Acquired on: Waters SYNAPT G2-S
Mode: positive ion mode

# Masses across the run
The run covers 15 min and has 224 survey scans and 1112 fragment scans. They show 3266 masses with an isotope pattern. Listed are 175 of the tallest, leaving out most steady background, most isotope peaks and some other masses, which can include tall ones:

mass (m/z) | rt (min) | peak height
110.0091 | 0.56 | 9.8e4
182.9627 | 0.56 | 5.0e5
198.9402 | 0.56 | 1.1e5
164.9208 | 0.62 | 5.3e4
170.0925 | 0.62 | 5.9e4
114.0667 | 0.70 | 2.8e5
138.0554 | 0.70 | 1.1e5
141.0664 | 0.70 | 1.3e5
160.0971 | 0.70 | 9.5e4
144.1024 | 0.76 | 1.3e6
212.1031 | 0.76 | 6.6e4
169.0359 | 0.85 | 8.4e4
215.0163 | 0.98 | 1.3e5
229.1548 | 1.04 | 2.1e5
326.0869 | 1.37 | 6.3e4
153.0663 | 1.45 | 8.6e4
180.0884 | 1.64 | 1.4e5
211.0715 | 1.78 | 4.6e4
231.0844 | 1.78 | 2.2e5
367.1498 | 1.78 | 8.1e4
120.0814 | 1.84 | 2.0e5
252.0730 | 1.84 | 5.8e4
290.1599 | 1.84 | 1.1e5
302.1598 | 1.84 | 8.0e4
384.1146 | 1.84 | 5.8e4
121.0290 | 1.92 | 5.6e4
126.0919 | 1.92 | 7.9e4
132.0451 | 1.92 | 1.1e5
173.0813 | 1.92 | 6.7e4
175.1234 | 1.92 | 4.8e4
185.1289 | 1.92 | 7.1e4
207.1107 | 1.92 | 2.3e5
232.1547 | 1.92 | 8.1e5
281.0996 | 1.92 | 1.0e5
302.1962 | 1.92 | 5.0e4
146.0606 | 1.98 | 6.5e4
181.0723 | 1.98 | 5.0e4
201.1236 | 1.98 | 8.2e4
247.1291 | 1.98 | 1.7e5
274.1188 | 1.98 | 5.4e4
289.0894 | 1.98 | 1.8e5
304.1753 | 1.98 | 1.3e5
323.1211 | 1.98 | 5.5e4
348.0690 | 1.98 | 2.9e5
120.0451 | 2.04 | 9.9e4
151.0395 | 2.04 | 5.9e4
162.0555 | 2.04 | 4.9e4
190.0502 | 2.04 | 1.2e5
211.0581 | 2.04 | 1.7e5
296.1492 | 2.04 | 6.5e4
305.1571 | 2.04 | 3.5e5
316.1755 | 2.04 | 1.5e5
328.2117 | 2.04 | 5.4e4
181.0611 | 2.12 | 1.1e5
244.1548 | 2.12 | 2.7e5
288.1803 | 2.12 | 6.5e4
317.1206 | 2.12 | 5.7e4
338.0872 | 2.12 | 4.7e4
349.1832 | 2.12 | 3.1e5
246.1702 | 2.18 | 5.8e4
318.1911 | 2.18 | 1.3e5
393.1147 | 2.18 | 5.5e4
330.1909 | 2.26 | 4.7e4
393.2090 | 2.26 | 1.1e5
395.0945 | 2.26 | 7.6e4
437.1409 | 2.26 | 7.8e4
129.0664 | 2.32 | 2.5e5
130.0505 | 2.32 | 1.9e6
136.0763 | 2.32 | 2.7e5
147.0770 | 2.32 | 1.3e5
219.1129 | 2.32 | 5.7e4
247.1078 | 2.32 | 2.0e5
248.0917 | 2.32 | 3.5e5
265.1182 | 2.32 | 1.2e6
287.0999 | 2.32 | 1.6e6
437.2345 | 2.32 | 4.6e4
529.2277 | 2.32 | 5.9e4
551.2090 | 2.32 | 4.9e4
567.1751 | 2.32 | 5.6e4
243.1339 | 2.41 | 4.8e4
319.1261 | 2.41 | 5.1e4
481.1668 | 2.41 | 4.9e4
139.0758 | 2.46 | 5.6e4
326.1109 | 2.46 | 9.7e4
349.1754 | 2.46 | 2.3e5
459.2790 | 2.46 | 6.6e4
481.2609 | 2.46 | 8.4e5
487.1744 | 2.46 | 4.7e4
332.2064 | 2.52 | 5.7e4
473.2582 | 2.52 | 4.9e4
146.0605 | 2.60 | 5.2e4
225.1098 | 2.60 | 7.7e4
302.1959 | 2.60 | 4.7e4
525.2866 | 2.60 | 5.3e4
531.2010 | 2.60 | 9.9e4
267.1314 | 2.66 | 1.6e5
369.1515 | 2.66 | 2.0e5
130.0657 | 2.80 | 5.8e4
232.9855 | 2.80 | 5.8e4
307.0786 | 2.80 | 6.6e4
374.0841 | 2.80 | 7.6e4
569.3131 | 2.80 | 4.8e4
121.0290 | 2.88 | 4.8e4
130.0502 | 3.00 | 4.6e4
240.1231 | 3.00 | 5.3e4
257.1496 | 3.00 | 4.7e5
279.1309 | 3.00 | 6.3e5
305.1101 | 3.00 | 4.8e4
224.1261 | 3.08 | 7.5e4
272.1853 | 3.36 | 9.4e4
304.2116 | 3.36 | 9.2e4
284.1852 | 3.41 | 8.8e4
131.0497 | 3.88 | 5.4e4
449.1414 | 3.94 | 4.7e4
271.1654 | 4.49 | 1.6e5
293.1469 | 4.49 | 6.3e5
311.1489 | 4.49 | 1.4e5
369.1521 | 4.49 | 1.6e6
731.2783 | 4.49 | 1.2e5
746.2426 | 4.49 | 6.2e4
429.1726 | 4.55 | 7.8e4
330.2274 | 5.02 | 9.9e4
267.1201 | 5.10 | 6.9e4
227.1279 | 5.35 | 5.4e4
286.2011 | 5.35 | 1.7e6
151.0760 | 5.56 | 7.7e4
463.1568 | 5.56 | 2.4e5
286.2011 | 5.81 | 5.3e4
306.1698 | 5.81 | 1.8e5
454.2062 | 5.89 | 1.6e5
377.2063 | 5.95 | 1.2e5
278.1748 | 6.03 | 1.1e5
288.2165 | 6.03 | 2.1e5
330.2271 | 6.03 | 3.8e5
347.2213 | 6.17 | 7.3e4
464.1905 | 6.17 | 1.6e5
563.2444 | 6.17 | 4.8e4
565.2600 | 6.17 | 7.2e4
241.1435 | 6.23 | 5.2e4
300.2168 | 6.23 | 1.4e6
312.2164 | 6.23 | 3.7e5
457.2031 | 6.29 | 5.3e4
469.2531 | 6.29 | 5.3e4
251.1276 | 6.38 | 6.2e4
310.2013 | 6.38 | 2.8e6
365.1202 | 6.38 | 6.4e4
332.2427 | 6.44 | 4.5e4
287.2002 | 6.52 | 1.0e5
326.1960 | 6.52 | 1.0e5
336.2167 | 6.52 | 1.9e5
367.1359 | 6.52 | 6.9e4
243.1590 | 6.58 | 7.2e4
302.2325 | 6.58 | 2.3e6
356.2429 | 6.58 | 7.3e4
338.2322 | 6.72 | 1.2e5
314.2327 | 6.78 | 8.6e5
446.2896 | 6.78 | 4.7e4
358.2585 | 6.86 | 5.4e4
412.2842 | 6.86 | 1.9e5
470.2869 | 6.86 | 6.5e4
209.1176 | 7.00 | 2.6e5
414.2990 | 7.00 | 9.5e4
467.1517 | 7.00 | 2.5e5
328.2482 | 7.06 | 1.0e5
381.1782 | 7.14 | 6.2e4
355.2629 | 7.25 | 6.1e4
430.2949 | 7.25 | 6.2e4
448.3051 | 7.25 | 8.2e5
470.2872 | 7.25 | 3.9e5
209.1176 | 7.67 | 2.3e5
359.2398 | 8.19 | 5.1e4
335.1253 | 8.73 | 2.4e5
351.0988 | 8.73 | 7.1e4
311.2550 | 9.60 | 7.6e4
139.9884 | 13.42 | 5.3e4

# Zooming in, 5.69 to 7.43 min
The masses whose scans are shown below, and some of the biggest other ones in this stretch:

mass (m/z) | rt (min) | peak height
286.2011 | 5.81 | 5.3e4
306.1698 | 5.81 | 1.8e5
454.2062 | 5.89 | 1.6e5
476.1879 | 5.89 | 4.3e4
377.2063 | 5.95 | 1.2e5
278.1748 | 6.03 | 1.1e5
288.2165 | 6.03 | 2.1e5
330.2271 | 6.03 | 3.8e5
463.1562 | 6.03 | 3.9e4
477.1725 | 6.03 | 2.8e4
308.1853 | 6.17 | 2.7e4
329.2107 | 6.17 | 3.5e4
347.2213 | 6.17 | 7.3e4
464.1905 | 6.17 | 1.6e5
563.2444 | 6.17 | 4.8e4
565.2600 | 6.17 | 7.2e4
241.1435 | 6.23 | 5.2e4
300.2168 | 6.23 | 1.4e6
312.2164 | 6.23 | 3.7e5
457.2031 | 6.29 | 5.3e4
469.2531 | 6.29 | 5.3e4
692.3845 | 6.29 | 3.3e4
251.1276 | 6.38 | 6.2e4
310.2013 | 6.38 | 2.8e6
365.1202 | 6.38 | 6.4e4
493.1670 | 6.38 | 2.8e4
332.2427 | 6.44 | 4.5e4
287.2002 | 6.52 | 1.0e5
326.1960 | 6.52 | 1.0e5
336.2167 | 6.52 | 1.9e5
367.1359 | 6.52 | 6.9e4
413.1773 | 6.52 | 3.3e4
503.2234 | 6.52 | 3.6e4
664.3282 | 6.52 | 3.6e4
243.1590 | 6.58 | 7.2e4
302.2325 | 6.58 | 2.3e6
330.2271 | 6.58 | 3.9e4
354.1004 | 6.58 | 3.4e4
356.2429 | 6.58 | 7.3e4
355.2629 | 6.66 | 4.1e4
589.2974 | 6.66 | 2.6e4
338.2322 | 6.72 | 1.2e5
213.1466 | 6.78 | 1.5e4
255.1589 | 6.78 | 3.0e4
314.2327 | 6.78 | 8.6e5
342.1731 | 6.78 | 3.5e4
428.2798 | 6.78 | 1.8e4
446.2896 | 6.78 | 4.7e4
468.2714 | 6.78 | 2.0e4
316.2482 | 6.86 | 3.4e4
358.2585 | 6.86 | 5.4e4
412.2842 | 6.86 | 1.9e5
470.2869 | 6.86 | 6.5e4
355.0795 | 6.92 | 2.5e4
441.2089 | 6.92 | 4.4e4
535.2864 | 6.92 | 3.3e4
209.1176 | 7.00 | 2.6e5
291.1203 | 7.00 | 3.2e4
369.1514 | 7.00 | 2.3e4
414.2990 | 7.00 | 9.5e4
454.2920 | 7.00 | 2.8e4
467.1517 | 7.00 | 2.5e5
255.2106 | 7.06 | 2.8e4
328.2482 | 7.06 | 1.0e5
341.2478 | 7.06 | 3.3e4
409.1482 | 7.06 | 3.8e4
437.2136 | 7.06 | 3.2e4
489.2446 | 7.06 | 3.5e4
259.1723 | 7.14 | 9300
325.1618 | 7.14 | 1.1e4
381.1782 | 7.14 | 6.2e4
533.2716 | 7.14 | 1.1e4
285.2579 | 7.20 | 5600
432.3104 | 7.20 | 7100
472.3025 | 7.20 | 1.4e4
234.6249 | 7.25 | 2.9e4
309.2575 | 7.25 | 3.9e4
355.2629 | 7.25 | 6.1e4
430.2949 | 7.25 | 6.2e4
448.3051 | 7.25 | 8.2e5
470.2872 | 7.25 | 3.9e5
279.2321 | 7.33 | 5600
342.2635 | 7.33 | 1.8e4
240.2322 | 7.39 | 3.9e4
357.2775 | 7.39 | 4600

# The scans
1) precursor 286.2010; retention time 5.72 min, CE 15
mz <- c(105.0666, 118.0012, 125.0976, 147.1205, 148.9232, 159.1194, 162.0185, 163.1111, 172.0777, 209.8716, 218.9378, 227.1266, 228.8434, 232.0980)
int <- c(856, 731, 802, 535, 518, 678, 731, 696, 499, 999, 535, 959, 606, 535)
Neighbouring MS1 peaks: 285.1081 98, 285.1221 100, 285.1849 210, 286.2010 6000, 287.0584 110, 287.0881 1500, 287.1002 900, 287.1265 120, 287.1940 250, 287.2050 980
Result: Best ion formula, uncertain: C15H28NO4+. This scan alone may not settle the call. Much of the strong signal is not assigned to this ion.

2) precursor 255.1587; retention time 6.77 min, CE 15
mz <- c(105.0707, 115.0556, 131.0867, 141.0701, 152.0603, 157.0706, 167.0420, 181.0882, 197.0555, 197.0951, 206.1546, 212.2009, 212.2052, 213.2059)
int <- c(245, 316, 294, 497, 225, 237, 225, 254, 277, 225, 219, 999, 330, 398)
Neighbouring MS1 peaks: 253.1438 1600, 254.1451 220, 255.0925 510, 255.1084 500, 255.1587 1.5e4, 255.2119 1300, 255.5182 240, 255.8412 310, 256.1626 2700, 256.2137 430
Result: The ion is C14H23O4+. Possibly formed in the source. Much of the strong signal is not assigned to this ion.

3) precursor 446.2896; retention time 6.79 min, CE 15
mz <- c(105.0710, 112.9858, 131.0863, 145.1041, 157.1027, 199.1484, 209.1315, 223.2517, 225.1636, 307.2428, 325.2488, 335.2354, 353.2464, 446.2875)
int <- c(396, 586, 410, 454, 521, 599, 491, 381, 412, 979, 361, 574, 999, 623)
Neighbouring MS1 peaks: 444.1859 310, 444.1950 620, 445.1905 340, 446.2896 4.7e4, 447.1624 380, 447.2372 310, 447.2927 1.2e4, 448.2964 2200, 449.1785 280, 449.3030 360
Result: Best ion formula, uncertain: C26H40NO5+.
Peak assignments: 446.2875 C26H40NO5+ (precursor); 353.2464 C24H33O2+ loss of C2H7NO3; 335.2354 C24H31O+; 307.2428 C23H31+; 225.1636 C17H21+; 209.1315 C16H17+; 199.1484 C15H19+; 157.1027 C12H13+; 131.0863 C10H11+; 112.9858 C4HO4+; 105.0710 C8H9+

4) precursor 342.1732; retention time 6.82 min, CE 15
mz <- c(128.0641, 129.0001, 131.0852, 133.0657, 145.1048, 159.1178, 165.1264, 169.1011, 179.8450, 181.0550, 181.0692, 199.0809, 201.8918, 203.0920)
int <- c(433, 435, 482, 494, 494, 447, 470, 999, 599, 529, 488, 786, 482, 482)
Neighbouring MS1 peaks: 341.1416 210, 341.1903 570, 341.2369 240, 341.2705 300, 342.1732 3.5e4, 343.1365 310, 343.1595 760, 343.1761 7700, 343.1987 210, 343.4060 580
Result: Best ion formula, uncertain: C17H28NO4S+. This scan alone may not settle the call.

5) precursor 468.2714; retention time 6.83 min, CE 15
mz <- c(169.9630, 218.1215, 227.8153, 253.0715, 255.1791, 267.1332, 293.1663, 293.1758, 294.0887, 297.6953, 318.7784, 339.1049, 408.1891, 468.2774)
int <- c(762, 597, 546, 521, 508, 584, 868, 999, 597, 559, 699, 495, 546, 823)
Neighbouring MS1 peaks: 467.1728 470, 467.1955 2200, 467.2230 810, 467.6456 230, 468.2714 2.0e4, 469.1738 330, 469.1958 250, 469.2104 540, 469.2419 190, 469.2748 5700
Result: Best ion formula, uncertain: C26H39NNaO5+. Another ion of the same compound would help confirm this.

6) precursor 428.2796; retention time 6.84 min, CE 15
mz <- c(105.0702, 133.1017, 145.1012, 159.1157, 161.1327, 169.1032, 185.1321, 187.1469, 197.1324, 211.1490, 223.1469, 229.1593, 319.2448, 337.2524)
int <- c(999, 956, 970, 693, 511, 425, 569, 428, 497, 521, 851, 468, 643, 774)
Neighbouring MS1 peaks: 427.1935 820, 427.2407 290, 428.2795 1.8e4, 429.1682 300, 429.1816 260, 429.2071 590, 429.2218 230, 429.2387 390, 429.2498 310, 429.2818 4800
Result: Best ion formula, uncertain: C26H38NO4+.
Peak assignments: 337.2524 C24H33O+ loss of C2H5NO3; 319.2448 C24H31+; 229.1593 C16H21O+; 223.1469 C17H19+; 211.1490 C16H19+; 197.1324 C15H17+; 187.1469 C14H19+; 185.1321 C14H17+; 161.1327 C12H17+; 159.1157 C12H15+; 145.1012 C11H13+; 133.1017 C10H13+; 105.0702 C8H9+

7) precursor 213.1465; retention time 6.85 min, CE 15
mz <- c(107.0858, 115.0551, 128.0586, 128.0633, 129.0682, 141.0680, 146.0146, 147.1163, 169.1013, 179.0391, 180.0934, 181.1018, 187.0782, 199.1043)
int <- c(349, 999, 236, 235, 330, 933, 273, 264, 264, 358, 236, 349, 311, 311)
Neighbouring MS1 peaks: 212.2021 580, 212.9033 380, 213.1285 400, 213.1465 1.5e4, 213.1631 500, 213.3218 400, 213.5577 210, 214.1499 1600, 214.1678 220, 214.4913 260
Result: Best ion formula, uncertain: C12H21O3+. The call may need more than this one scan. Much of the strong signal is not assigned to this ion.

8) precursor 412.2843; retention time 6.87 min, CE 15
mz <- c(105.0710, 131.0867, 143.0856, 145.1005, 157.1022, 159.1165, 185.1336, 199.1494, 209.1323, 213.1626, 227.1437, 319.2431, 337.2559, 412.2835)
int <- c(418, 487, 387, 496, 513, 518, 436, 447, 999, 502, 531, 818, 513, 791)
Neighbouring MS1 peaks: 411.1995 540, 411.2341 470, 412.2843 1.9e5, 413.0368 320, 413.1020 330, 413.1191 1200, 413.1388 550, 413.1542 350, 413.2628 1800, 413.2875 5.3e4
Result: Best ion formula, uncertain: C26H38NO3+. This scan alone may not settle the call.
Peak assignments: 412.2835 C26H38NO3+ (precursor); 337.2559 C24H33O+ loss of C2H5NO2; 319.2431 C24H31+ loss of C2H7NO3; 227.1437 C16H19O+; 213.1626 C16H21+; 209.1323 C16H17+; 199.1494 C15H19+; 185.1336 C14H17+; 159.1165 C12H15+; 157.1022 C12H13+; 145.1005 C11H13+; 143.0856 C11H11+; 131.0867 C10H11+; 105.0710 C8H9+

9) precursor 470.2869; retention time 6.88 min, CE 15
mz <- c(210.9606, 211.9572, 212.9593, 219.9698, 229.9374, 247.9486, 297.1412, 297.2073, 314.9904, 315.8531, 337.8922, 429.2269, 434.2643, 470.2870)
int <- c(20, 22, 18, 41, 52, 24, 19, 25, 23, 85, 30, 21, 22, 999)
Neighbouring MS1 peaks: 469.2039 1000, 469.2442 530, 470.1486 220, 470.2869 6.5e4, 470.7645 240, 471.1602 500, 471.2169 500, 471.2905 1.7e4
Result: Mass differences fit 2 H2O to 434.2643. Formula: undetermined. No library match.

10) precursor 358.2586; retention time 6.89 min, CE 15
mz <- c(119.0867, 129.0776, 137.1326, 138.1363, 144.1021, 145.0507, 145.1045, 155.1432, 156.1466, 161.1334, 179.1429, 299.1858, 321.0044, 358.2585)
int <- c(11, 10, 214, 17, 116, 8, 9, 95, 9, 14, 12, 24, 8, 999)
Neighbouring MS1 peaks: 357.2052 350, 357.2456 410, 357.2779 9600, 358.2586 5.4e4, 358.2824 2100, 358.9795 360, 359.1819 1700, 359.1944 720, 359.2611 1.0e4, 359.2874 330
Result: Ion C19H36NO5+, likely [M+H]+ of C19H35NO5; structure open.
Peak assignments: 358.2585 C19H36NO5+ (precursor); 299.1858 C16H27O5+ loss of C3H9N; 179.1429 C12H19O+; 161.1334 C12H17+; 155.1432 C10H19O+; 144.1021 C7H14NO2+; 137.1326 C10H17+; 119.0867 C9H11+

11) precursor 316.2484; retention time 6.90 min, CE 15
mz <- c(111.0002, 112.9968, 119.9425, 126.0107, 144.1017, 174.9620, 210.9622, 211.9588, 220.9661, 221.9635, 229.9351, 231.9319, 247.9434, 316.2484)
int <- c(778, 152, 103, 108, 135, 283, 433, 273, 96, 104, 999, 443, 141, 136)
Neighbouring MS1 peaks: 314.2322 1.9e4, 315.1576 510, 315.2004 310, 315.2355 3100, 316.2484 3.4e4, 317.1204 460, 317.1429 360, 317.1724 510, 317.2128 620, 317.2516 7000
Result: Best ion formula, uncertain: C17H34NO4+. Much of the strong signal is not assigned to this ion.

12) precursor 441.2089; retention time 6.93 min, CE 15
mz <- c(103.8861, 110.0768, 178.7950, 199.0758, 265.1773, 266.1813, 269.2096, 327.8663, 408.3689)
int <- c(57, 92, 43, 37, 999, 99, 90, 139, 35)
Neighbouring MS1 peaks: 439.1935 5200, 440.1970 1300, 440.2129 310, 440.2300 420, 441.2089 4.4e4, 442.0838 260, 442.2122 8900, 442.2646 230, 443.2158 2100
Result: Ion C20H34NaO9+, likely [M+Na]+ of C20H34O9; structure open. This scan alone may not settle the call.
Peak assignments: 265.1773 C14H26NaO3+

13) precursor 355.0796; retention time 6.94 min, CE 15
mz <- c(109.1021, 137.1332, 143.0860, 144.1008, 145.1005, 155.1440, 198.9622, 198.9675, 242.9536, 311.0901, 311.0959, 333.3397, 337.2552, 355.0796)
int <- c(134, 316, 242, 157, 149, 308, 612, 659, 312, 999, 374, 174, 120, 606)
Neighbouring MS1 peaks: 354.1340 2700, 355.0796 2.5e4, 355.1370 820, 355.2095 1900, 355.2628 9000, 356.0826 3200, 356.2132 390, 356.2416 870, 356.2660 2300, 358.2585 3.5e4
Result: Mass differences fit CO2 to 311.0901. Fragments with one fitting formula: 143.0860 C11H11+, 137.1332 C10H17+, 109.1021 C8H13+. Formula: undetermined. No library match.

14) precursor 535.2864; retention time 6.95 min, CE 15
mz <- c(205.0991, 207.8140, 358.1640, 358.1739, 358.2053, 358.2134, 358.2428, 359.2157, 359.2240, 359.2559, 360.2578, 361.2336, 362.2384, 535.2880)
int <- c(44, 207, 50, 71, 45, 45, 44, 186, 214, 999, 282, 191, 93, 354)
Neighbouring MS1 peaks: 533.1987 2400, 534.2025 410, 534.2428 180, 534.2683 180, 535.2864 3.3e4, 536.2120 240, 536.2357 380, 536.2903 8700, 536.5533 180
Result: Ion C27H44NaO9+, likely [M+Na]+ of C27H44O9; structure open. Likely class: Steroids and steroid derivatives. This scan alone may not settle the call.
Peak assignments: 535.2880 C27H44NaO9+ (precursor); 361.2336 C20H34NaO4+; 359.2559 C21H36NaO3+; 359.2240 C22H31O4+
Ranked candidates for C27H44O9 [M+Na]+: 8% Pregnanetriol 3a-O-b-glucuronide, CC(O)C1(O)CCC2C3CCC4CC(OC5OC(C(=O)O)C(O)C(O)C5O)CCC4(C)C3CCC21C; 4% CC(O)C1CCC2C3CC(O)C4CC(OC5OC(C(=O)O)C(O)C(O)C5O)CCC4(C)C3CCC12C; 88% other

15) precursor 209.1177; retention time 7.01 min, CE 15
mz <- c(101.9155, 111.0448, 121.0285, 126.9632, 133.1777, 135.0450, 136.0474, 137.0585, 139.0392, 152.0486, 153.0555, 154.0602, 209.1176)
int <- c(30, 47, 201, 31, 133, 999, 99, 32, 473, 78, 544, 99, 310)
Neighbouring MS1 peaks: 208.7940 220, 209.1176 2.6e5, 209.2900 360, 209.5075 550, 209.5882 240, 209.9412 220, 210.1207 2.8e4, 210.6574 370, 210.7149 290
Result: Ion C12H17O3+, likely [M+H]+ of C12H16O3; structure open.
Peak assignments: 209.1176 C12H17O3+ (precursor); 153.0555 C8H9O3+ loss of C4H8; 139.0392 C7H7O3+ loss of C5H10; 135.0450 C8H7O2+ loss of C4H10O; 121.0285 C7H5O2+ loss of C5H12O; 111.0448 C6H7O2+ loss of C6H10O

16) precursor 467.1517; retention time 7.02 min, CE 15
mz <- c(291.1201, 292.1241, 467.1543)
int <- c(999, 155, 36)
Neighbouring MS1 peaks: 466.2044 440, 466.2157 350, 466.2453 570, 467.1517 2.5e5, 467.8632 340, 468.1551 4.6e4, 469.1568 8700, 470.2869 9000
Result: Best ion formula, uncertain: C20H28NaO11+.
Peak assignments: 467.1543 C20H28NaO11+ (precursor); 291.1201 C14H20NaO5+

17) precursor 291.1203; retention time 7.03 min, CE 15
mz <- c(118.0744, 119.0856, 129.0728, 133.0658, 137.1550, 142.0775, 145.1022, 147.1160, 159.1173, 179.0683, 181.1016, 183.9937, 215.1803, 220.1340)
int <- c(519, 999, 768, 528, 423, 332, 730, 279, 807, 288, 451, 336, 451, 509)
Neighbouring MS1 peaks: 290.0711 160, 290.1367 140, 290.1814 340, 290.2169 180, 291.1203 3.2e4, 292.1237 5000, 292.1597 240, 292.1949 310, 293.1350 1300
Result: Comes out with scan 16, which has this ion among its fragments, so it may be a piece broken off in the ion source. Without that clue: Fragments with one fitting formula: 159.1173 C12H15+, 145.1022 C11H13+, 119.0856 C9H11+. Formula: undetermined. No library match.

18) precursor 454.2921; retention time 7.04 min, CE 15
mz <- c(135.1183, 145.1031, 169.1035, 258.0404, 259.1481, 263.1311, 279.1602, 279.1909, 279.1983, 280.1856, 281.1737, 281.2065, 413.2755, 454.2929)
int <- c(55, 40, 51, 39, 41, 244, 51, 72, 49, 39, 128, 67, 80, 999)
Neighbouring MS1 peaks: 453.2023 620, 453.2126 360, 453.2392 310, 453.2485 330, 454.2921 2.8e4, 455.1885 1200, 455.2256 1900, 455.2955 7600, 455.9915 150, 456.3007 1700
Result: The ion is C26H41NNaO4+. Another ion of the same compound would help confirm this.

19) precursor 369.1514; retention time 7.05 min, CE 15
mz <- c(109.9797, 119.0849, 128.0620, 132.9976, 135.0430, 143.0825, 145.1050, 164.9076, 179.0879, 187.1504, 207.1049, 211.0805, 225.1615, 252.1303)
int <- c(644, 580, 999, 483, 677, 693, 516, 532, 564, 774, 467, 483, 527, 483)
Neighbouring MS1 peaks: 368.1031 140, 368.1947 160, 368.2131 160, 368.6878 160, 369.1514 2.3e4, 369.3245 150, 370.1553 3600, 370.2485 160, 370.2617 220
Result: Formula: undetermined. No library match.

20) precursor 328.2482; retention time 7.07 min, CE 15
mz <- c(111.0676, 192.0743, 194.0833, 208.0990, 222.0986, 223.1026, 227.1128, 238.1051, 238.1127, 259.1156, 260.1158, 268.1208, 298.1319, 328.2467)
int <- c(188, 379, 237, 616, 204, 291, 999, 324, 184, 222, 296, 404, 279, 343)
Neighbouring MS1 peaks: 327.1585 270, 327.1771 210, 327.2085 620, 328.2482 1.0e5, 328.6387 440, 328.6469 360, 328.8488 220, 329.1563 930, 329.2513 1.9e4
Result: Best ion formula, uncertain: C18H34NO4+. This scan alone may not settle the call. Much of the strong signal is not assigned to this ion.

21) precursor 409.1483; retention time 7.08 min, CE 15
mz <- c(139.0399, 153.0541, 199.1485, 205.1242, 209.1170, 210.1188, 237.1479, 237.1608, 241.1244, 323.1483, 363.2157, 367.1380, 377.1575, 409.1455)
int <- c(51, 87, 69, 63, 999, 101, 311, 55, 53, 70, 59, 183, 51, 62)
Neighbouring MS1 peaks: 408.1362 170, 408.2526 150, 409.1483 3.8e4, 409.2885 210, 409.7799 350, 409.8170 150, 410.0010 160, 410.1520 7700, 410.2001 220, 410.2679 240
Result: Best ion formula, uncertain: C20H25O9+. Another ion of the same compound would help confirm this.
Peak assignments: 409.1455 C20H25O9+ (precursor); 367.1380 C18H23O8+ loss of C2H2O; 323.1483 C17H23O6+ loss of C3H2O3; 241.1244 C16H17O2+; 237.1479 C14H21O3+; 209.1170 C12H17O3+; 205.1242 C13H17O2+; 199.1485 C15H19+; 153.0541 C8H9O3+; 139.0399 C7H7O3+

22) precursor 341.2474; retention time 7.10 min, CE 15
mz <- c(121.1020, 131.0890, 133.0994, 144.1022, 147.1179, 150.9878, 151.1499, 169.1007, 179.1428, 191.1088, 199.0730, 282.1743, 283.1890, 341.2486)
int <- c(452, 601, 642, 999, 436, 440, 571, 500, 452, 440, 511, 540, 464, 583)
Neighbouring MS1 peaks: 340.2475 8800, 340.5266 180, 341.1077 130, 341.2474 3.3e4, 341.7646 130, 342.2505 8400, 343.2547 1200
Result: Best ion formula, uncertain: C23H33O2+. Much of the strong signal is not assigned to this ion.

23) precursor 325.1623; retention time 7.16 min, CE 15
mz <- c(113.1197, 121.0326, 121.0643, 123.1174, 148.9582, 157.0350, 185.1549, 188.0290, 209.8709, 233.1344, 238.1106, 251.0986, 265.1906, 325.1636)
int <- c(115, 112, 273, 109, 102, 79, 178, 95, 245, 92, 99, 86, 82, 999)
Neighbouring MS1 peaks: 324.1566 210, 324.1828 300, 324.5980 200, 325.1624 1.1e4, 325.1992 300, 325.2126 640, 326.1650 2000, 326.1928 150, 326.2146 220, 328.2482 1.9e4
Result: Fragments with one fitting formula: 123.1174 C9H15+. Formula: undetermined. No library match.

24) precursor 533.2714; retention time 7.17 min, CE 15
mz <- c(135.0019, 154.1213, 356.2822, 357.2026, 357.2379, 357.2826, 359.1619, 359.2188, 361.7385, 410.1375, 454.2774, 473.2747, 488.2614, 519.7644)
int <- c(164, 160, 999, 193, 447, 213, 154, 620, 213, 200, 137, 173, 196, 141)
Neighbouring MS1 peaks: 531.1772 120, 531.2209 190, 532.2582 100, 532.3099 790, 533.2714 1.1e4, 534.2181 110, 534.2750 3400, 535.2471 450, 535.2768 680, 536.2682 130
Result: Best ion formula, uncertain: C27H42NaO9+. This scan alone may not settle the call. Much of the strong signal is not assigned to this ion.

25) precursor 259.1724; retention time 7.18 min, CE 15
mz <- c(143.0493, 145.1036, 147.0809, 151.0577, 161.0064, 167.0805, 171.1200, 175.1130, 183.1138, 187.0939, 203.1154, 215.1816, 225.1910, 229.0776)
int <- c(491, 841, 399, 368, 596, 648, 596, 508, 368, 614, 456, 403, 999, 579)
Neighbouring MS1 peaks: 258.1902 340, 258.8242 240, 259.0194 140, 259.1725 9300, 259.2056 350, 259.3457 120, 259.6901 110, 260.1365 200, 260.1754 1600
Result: Mass differences fit CO2 to 215.1816. Formula: undetermined. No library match.

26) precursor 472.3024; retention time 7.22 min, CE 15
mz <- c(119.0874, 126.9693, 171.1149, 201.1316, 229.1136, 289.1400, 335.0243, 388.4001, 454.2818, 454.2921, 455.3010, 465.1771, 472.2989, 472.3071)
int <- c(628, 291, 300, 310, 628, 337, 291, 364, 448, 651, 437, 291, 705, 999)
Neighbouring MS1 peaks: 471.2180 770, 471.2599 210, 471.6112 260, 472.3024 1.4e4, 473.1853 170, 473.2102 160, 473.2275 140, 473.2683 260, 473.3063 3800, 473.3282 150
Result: Best ion formula, uncertain: C26H43NNaO5+. This scan alone may not settle the call. Much of the strong signal is not assigned to this ion.

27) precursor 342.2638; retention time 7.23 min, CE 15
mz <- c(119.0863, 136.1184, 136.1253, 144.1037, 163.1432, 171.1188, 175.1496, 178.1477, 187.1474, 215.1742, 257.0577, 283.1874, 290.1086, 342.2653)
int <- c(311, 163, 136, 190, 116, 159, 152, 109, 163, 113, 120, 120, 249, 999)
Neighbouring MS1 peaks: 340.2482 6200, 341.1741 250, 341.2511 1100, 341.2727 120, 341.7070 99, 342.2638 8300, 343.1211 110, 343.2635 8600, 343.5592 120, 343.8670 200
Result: Best ion formula, uncertain: C19H36NO4+. This scan alone may not settle the call.

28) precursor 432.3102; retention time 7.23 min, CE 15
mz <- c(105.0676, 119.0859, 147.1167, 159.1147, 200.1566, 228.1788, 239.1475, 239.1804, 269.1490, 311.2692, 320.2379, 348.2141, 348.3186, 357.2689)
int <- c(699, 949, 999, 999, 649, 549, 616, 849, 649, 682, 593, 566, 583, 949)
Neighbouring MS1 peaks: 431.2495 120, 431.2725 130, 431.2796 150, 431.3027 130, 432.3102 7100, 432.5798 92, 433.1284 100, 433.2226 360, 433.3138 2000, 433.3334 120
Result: Best ion formula, uncertain: C26H42NO4+. Much of the strong signal is not assigned to this ion.

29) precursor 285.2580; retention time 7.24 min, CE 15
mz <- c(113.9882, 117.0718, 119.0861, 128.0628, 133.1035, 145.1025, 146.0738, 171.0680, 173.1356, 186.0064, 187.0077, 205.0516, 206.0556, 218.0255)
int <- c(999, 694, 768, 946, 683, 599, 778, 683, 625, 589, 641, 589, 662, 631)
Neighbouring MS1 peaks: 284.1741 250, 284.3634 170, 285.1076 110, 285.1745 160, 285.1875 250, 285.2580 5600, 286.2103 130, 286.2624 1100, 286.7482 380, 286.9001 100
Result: The ion is C21H33+. This scan alone may not settle the call. Much of the strong signal is not assigned to this ion.

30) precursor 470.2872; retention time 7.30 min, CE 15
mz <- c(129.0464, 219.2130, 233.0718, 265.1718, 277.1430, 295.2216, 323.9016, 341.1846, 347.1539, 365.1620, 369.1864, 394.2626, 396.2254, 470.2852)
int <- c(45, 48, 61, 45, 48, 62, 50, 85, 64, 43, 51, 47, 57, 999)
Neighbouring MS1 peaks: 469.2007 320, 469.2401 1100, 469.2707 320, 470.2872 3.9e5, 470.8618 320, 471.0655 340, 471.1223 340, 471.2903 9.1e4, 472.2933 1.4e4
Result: The ion is C26H41NNaO5+. This scan alone may not settle the call.

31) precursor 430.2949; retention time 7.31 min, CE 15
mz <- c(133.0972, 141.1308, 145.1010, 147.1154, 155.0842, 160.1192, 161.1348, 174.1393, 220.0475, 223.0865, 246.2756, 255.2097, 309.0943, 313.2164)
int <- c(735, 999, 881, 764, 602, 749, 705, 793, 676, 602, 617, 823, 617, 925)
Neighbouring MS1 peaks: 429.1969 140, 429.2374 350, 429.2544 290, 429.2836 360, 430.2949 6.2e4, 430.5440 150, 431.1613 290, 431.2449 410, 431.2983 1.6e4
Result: The ion is C26H40NO4+. Another ion of the same compound would help confirm this. Much of the strong signal is not assigned to this ion.

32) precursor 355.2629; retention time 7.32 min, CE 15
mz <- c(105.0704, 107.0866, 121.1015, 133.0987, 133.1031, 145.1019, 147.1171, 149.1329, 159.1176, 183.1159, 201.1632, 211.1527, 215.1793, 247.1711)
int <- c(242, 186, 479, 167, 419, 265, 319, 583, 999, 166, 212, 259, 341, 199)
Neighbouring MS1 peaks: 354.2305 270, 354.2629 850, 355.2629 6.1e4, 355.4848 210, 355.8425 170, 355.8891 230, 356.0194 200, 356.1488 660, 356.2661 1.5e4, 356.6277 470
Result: Best ion formula, uncertain: C24H35O2+.
Peak assignments: 247.1711 C16H23O2+; 215.1793 C16H23+; 201.1632 C15H21+; 183.1159 C14H15+; 159.1176 C12H15+; 149.1329 C11H17+; 147.1171 C11H15+; 145.1019 C11H13+; 121.1015 C9H13+; 107.0866 C8H11+; 105.0704 C8H9+

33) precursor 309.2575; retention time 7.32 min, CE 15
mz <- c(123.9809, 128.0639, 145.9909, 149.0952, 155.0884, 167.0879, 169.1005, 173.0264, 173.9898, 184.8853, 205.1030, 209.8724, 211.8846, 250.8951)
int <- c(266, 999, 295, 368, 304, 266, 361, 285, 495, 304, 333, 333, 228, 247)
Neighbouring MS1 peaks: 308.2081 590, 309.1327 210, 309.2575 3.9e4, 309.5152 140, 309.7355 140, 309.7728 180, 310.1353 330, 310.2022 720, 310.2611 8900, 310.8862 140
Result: Best ion formula, uncertain: C23H33+. Possibly formed in the source. Much of the strong signal is not assigned to this ion.

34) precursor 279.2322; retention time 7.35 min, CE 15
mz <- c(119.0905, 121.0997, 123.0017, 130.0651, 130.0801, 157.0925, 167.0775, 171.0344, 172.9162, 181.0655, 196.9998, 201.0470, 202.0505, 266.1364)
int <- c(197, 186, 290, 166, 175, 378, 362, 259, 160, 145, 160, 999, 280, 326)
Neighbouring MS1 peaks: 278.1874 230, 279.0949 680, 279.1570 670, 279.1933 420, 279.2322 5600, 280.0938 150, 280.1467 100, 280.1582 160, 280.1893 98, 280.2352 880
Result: Best ion formula, uncertain: C18H31O2+. This scan alone may not settle the call. Much of the strong signal is not assigned to this ion.

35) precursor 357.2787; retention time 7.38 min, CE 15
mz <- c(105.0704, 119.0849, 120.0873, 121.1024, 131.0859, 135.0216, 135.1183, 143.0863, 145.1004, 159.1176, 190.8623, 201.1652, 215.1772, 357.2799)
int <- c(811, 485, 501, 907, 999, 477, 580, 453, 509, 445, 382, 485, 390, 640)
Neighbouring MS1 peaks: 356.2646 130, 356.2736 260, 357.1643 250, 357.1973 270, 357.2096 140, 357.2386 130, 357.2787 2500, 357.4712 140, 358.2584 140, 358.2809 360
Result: Best ion formula, uncertain: C24H37O2+. The spectrum may be mixed.

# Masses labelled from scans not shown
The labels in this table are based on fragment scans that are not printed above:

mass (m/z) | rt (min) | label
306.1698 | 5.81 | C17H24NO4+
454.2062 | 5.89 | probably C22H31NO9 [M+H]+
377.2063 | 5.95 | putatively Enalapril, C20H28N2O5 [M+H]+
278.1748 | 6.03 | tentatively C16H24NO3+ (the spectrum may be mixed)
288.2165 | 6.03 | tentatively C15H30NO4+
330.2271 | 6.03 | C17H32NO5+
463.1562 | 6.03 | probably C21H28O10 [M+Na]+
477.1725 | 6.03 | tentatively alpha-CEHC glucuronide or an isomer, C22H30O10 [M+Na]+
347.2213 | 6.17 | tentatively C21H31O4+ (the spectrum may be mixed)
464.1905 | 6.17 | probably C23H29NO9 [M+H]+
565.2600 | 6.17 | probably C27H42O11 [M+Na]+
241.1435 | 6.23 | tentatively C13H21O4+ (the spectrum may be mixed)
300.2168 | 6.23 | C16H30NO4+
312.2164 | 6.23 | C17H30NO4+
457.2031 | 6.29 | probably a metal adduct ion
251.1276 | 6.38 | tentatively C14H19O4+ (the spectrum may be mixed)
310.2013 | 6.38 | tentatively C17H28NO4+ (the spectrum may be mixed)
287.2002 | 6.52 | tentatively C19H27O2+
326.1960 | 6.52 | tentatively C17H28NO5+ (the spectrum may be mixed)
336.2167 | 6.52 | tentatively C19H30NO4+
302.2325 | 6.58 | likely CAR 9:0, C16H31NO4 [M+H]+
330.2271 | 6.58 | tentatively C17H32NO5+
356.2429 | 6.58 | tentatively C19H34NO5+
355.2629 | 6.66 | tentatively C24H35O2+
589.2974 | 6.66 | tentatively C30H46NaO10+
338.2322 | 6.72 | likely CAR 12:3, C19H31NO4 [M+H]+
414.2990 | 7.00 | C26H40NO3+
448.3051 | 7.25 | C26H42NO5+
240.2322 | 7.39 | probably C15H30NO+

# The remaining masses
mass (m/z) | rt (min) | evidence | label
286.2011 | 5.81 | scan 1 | tentatively C15H28NO4+ (the spectrum may be mixed)
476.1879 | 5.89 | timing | probably [M+Na]+ of the molecule that gives 454.2062 (C22H31NO9)
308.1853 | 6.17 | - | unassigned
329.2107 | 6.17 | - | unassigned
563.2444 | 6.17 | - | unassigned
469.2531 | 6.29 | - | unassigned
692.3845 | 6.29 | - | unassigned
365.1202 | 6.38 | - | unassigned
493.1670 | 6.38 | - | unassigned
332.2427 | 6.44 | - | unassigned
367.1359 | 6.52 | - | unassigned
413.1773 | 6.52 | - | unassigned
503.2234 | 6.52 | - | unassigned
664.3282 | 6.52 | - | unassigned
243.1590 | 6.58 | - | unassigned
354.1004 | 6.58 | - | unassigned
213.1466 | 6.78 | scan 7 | tentatively C12H21O3+ (the spectrum may be mixed)
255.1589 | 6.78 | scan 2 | probably C14H23O4+ (the spectrum may be mixed)
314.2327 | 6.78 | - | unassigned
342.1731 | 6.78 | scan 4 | tentatively C17H28NO4S+
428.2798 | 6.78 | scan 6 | tentatively C26H38NO4+
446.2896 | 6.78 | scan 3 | tentatively C26H40NO5+
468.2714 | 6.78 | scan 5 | tentatively C26H39NNaO5+
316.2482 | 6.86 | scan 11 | tentatively C17H34NO4+ (the spectrum may be mixed)
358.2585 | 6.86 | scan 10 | probably C19H35NO5 [M+H]+
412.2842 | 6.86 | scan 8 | tentatively C26H38NO3+
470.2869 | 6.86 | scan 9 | unassigned
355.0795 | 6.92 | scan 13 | unassigned
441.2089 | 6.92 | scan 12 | probably C20H34O9 [M+Na]+
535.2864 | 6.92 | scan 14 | probably C27H44O9 [M+Na]+
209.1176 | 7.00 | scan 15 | probably C12H16O3 [M+H]+
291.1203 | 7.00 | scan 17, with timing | probably an in-source fragment of the molecule that gives 467.1517 (tentatively C20H28NaO11+)
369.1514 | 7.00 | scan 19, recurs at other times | unassigned (perhaps background, or a peak's tail)
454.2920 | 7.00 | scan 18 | probably C26H41NNaO4+
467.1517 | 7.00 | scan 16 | tentatively C20H28NaO11+
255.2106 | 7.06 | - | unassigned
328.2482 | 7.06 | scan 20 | tentatively C18H34NO4+ (the spectrum may be mixed)
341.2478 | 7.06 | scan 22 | tentatively C23H33O2+ (the spectrum may be mixed)
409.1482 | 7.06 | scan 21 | tentatively C20H25O9+
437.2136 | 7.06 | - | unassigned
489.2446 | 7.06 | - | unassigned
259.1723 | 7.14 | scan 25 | unassigned
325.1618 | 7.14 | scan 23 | unassigned
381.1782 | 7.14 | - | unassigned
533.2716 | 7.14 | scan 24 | tentatively C27H42NaO9+ (the spectrum may be mixed)
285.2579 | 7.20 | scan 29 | probably C21H33+ (the spectrum may be mixed)
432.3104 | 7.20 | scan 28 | tentatively C26H42NO4+ (the spectrum may be mixed)
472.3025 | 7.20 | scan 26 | tentatively C26H43NNaO5+ (the spectrum may be mixed)
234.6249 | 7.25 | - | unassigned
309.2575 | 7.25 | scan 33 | tentatively C23H33+ (the spectrum may be mixed)
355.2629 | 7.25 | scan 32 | tentatively C24H35O2+
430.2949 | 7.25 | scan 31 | probably C26H40NO4+ (the spectrum may be mixed)
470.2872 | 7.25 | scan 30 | probably C26H41NNaO5+
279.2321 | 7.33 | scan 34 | tentatively C18H31O2+ (the spectrum may be mixed)
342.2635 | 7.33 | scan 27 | tentatively C19H36NO4+
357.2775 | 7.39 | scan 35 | tentatively C24H37O2+ (the spectrum may be mixed)

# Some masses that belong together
- At 5.89 min, 2 masses probably come from one molecule, C22H31NO9: 454.2062 [M+H]+ and 476.1879 [M+Na]+.